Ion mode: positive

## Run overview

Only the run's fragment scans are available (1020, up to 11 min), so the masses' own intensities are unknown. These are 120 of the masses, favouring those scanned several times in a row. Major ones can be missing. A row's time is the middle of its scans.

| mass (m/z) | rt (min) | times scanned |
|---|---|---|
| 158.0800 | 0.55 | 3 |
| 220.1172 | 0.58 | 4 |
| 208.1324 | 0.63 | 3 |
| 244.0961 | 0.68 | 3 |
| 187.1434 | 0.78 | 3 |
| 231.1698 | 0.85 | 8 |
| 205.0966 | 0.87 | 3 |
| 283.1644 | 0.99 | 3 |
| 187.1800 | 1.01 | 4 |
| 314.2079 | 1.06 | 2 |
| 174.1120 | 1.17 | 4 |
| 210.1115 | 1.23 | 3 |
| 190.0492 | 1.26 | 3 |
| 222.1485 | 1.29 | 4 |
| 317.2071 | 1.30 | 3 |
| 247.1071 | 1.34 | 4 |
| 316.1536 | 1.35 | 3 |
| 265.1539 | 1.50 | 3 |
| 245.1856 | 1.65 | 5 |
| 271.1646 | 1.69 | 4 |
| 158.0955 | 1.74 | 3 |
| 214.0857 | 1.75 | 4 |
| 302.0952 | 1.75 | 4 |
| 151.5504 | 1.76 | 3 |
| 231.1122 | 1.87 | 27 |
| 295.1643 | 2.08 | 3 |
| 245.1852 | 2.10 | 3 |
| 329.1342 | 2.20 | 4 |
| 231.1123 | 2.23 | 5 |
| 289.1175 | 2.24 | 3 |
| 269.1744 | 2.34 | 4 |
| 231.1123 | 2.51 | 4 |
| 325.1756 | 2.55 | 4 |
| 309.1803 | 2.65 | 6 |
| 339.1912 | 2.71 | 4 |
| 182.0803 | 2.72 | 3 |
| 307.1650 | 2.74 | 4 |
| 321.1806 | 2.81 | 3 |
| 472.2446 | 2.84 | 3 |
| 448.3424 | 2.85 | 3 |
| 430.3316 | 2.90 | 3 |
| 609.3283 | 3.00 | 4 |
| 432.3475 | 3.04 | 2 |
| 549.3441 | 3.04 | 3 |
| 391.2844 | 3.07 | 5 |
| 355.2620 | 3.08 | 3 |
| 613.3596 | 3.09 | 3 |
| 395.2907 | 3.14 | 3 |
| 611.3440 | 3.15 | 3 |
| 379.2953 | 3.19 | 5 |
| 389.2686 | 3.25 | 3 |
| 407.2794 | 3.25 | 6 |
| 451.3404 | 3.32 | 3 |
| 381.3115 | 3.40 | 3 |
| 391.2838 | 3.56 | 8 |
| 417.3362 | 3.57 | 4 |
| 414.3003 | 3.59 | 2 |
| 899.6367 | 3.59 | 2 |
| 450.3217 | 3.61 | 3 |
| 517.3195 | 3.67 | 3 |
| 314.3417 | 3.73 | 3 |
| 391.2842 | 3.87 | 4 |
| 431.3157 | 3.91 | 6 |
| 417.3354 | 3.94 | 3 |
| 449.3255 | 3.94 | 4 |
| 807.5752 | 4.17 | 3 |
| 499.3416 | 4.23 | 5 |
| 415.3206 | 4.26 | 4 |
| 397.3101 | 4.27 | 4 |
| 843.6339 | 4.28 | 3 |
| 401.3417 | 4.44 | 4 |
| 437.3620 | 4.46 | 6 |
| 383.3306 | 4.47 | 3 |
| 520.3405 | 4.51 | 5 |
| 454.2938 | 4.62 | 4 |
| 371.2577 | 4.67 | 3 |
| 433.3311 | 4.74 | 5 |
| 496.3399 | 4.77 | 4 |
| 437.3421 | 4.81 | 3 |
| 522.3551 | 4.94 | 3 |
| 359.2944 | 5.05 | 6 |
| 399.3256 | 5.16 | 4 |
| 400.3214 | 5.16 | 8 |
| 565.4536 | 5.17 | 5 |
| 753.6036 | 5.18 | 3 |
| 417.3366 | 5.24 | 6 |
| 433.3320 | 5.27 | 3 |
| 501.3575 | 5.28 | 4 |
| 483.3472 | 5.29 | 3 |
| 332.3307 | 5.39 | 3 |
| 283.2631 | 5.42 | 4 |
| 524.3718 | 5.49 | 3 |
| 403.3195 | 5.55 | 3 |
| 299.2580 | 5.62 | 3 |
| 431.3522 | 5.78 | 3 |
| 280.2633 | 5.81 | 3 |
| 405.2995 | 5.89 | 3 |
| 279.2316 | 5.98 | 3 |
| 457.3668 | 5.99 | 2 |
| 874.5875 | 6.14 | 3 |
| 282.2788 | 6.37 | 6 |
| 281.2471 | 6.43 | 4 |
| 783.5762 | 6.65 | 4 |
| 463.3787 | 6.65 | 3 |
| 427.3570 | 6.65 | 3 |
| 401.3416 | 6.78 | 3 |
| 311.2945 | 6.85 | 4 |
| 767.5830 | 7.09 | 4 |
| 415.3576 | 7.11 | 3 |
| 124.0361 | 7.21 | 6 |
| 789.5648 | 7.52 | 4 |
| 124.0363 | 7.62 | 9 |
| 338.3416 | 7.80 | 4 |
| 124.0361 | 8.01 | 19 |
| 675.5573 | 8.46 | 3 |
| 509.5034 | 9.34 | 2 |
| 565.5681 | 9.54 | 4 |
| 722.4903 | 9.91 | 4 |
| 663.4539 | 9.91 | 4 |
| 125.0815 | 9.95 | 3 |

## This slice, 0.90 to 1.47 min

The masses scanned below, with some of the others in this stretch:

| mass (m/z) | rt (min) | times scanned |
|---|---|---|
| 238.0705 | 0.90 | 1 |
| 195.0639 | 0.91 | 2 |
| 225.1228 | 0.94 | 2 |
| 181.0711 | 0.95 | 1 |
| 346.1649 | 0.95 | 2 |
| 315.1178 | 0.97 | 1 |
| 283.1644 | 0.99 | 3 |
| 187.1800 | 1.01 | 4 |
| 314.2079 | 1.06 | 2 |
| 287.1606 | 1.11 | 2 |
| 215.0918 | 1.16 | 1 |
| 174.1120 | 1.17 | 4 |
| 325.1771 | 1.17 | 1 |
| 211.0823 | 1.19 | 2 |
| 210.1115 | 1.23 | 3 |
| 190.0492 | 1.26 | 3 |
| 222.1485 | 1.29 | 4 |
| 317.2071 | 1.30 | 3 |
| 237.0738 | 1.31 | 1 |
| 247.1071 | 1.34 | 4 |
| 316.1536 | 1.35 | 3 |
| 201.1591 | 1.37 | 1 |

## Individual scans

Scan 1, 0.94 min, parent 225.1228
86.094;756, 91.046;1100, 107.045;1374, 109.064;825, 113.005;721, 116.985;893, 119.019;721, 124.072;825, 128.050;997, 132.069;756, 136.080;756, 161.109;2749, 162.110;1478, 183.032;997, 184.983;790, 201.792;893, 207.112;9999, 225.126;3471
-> Ion C11H17N2O3+, likely [M+H]+ of C11H16N2O3; structure open. Estimated probability 0.79.
Peak assignments:
207.112 C11H15N2O2+
109.064 C7H9O+
107.045 C2H7N2O3+

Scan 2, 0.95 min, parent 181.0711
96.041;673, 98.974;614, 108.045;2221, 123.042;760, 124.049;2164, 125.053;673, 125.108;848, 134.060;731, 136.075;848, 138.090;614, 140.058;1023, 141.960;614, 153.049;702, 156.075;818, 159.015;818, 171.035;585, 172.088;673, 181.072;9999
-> Ion formula C7H9N4O2+; adduct and structure open. This scan alone may not settle the call.

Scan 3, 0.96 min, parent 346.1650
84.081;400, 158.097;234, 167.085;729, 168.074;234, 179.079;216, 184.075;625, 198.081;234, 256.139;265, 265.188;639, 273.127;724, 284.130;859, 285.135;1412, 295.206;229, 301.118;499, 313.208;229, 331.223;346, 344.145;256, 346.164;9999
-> Fragments with one fitting formula: 158.097 C11H12N+, 84.081 C5H10N+. Possible markers: 84.081 (lysine or pipecolate immonium). No confident formula. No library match.

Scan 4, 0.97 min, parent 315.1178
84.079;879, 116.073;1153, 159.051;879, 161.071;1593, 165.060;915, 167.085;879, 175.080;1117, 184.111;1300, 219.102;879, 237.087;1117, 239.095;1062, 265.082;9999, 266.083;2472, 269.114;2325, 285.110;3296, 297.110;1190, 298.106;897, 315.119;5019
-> Best ion formula, uncertain: C13H19N2O7+. Estimated probability 0.53.
Possible structures for C13H18N2O7 [M+H]+ (probability):
COC(=O)NN1C(C)=C(C(=O)OC)C2(CCOC2=O)C1(C)O 0.15
something else 0.85
Peak assignments:
315.119 precursor
269.114 C12H17N2O5+
265.082 C12H13N2O5+
237.087 C11H13N2O4+
161.071 C9H9N2O+

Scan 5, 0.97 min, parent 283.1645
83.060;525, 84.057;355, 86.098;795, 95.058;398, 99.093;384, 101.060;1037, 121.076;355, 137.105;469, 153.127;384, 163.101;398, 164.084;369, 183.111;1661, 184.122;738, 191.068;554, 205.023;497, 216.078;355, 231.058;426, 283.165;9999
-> Fragments with one fitting formula: 153.127 C10H17O+, 101.060 C5H9O2+, 83.060 C4H7N2+. No confident formula. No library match.

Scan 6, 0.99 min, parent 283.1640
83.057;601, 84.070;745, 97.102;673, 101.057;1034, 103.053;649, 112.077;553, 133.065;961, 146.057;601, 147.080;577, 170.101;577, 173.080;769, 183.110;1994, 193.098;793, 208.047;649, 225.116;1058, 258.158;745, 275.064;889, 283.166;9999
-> Fragments with one fitting formula: 103.053 C8H7+. No confident formula. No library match.

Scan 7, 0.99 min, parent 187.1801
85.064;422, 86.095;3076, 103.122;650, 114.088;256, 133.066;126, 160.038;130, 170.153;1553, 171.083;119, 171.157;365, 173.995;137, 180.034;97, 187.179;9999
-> Ion C10H23N2O+, likely [M+H]+ of C10H22N2O; structure open. Estimated probability 0.97.
Possible structures for C10H22N2O [M+H]+ (probability):
C5:0 Cadaverine, CCCCC(=O)NCCCCCN (in silico) 0.06
N-(5-aminopentyl)-3-methylbutanamide, CC(C)CC(=O)NCCCCCN (in silico) 0.05
something else 0.89
Peak assignments:
187.179 precursor
170.153 C10H20NO+
103.122 C5H15N2+
86.095 C5H12N+
85.064 C5H9O+

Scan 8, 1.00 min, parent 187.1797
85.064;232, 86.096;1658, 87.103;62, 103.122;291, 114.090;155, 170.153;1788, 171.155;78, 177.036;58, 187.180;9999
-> Ion C10H23N2O+, likely [M+H]+ of C10H22N2O; structure open. Estimated probability 0.99.
Possible structures for C10H22N2O [M+H]+ (probability):
C5:0 Cadaverine, CCCCC(=O)NCCCCCN (in silico) 0.06
N-(5-aminopentyl)-3-methylbutanamide, CC(C)CC(=O)NCCCCCN (in silico) 0.05
something else 0.89
Peak assignments:
187.180 precursor
170.153 C10H20NO+
103.122 C5H15N2+
86.096 C5H12N+
85.064 C5H9O+

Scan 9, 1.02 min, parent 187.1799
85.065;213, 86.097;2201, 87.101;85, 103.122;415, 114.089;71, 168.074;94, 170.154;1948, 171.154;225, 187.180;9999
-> Ion C10H23N2O+, likely [M+H]+ of C10H22N2O; structure open. Estimated probability 0.98.
Possible structures for C10H22N2O [M+H]+ (probability):
C5:0 Cadaverine, CCCCC(=O)NCCCCCN (in silico) 0.06
N-(5-aminopentyl)-3-methylbutanamide, CC(C)CC(=O)NCCCCCN (in silico) 0.05
something else 0.89
Peak assignments:
187.180 precursor
170.154 C10H20NO+
103.122 C5H15N2+
86.097 C5H12N+
85.065 C5H9O+

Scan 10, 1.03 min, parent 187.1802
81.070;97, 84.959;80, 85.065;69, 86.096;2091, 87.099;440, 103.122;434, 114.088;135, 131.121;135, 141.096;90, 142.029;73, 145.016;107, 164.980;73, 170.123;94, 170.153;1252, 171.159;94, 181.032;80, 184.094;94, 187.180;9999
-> Ion C10H23N2O+, likely [M+H]+ of C10H22N2O; structure open. This scan alone may not settle the call. Estimated probability 0.93.
Peak assignments:
187.180 precursor
170.153 C10H20NO+
103.122 C5H15N2+
86.096 C5H12N+
81.070 C6H9+

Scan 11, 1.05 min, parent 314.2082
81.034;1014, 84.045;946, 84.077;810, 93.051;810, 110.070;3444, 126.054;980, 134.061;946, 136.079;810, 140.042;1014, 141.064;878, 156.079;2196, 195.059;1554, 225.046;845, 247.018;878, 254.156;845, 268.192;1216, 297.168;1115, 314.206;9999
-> Fragments with one fitting formula: 110.070 C5H8N3+, 81.034 C5H5O+. Possible markers: 110.070 (histidine immonium). No confident formula. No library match.

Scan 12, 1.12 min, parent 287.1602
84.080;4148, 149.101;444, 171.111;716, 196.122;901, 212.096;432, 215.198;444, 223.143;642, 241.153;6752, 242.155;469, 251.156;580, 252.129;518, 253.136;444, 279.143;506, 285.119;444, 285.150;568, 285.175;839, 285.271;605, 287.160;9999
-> Best ion formula, uncertain: C13H23N2O5+. Estimated probability 0.56.
Peak assignments:
287.160 precursor
241.153 C12H21N2O3+
223.143 C12H19N2O2+
171.111 C8H15N2O2+
84.080 C5H10N+

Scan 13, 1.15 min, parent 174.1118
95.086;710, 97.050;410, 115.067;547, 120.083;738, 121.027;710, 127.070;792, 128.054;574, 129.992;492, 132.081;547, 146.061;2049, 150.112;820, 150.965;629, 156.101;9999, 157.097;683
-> Ion C8H16NO3+, likely [M+H]+ of C8H15NO3; structure open. Estimated probability 0.91.
Possible structures for C8H15NO3 [M+H]+ (probability):
swainsonine, OC1CN2CCCC(O)C2C1O 0.33
1,2,3,5,6,7,8,8a-octahydroindolizine-1,7,8-triol, OC1CCN2CCC(O)C2C1O 0.05
something else 0.62
Peak assignments:
156.101 C8H14NO2+

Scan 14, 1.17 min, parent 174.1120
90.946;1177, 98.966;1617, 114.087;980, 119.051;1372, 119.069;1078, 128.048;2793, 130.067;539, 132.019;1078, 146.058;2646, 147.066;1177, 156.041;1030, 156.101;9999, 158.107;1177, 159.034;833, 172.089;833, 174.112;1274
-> Ion C8H16NO3+, likely [M+H]+ of C8H15NO3; structure open.

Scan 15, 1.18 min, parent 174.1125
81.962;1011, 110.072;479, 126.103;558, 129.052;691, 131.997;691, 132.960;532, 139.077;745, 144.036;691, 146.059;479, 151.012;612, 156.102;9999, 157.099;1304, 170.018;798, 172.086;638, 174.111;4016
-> Ion C8H16NO3+, likely [M+H]+ of C8H15NO3; structure open. Estimated probability 0.89.
Possible structures for C8H15NO3 [M+H]+ (probability):
swainsonine, OC1CN2CCCC(O)C2C1O 0.23
something else 0.77
Peak assignments:
174.111 precursor
156.102 C8H14NO2+

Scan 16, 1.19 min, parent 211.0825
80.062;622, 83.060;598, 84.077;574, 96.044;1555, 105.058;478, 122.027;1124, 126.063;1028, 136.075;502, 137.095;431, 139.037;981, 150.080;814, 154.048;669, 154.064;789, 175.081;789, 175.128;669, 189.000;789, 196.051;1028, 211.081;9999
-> [M+H]+ of C8H10N4O3; a weak lead is 1,3,7-trimethyluric acid, Cn1c(=O)c2c(nc(O)n2C)n(C)c1=O or something close to it.

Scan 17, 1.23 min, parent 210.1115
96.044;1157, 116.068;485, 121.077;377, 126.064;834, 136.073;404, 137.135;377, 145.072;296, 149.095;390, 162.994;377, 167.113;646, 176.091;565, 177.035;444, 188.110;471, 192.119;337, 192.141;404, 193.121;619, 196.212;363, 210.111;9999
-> Best ion formula, uncertain: C11H16NO3+. This scan alone may not settle the call.

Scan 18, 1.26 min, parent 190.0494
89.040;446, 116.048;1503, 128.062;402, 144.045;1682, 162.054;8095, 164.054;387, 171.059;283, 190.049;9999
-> [M+H]+ of C10H7NO3, probably Kynurenic acid, O=C(O)c1cc(=O)c2ccccc2[nH]1. Estimated probability 0.78. Likely class: Quinolines and derivatives.
Possible structures for C10H7NO3 [M+H]+ (probability):
Kynurenic acid, O=C(O)c1cc(=O)c2ccccc2[nH]1 0.78
8-hydroxy-2-quinolinecarboxylic acid, O=C(O)c1ccc2cccc(O)c2n1 0.05
something else 0.17
Peak assignments:
190.049 precursor
162.054 C9H8NO2+
144.045 C9H6NO+

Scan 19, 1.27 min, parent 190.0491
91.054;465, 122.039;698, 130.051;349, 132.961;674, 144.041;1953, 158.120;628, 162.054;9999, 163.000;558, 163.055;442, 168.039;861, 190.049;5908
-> Tentatively Kynurenic acid, O=C(O)c1cc(=O)c2ccccc2[nH]1 (C10H7NO3, [M+H]+). This scan alone may not settle the call. Estimated probability 0.59.
Possible structures for C10H7NO3 [M+H]+ (probability):
Kynurenic acid, O=C(O)c1cc(=O)c2ccccc2[nH]1 0.59
8-hydroxy-2-quinolinecarboxylic acid, O=C(O)c1ccc2cccc(O)c2n1 0.04
something else 0.37
Peak assignments:
190.049 precursor
162.054 C9H8NO2+
91.054 C7H7+

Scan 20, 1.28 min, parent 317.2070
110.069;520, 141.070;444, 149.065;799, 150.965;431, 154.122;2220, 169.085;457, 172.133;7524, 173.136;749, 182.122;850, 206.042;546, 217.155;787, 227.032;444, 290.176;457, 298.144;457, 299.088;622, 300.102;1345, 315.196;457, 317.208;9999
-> Best ion formula, uncertain: C15H29N2O5+. Estimated probability 0.53.
Peak assignments:
317.208 precursor
217.155 C10H21N2O3+
172.133 C9H18NO2+
169.085 C9H13O3+
154.122 C9H16NO+

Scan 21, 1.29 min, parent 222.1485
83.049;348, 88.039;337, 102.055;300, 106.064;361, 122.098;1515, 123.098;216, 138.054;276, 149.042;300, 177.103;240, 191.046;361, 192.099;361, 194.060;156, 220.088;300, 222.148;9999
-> Best ion formula, uncertain: C13H20NO2+.

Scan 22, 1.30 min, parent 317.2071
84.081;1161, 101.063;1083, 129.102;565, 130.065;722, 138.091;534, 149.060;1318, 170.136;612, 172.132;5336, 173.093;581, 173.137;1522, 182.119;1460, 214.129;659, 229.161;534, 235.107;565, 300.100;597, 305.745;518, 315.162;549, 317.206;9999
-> Fragments with one fitting formula: 138.091 C8H12NO+, 84.081 C5H10N+. Possible markers: 84.081 (lysine or pipecolate immonium). Tentative formulas, best first: C15H29N2O5+ 0.15. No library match.

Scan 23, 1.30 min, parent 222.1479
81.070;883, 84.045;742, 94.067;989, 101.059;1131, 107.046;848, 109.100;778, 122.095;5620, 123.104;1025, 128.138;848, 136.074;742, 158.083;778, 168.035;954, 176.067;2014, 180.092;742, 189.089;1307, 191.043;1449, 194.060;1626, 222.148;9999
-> Best ion formula, uncertain: C13H20NO2+. This scan alone may not settle the call.

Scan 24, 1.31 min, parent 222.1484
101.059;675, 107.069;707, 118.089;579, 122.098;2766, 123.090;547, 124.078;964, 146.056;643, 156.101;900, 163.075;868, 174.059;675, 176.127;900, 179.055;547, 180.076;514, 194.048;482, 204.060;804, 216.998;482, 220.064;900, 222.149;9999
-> Best ion formula, uncertain: C13H20NO2+.

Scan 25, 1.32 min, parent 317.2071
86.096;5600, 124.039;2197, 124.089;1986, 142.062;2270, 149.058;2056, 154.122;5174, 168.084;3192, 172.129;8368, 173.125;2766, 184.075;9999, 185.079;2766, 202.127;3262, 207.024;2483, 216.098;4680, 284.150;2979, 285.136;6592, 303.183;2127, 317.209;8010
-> Fragments with one fitting formula: 154.122 C9H16NO+, 86.096 C5H12N+. No confident formula. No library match.

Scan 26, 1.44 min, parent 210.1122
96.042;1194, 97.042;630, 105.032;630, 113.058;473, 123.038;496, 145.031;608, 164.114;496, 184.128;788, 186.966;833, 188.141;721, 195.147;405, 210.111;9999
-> Best ion formula, uncertain: C11H16NO3+. This scan alone may not settle the call.

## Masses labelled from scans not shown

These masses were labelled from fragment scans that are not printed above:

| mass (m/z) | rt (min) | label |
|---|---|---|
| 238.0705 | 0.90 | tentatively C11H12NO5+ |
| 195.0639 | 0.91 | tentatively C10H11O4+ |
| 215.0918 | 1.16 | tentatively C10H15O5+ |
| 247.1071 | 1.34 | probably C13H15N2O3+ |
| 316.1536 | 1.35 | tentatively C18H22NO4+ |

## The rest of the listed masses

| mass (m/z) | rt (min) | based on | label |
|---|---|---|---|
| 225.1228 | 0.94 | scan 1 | probably C11H16N2O3 [M+H]+ |
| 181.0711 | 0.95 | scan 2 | probably C7H9N4O2+ |
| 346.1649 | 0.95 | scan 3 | not assigned |
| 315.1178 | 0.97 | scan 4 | tentatively C13H19N2O7+ |
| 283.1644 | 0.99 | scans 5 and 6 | not assigned |
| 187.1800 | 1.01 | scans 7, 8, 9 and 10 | probably C10H22N2O [M+H]+ |
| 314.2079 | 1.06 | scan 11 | not assigned |
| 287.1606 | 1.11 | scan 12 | tentatively C13H23N2O5+ |
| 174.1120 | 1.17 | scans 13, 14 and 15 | probably C8H15NO3 [M+H]+ |
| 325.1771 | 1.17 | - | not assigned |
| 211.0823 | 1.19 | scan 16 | tentatively 1,3,7-trimethyluric acid or an isomer, C8H10N4O3 [M+H]+ |
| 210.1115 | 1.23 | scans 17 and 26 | tentatively C11H16NO3+ |
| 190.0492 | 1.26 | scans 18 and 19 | likely Kynurenic acid, C10H7NO3 [M+H]+ |
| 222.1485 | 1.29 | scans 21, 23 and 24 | tentatively C13H20NO2+ |
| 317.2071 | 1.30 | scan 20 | tentatively C15H29N2O5+ |
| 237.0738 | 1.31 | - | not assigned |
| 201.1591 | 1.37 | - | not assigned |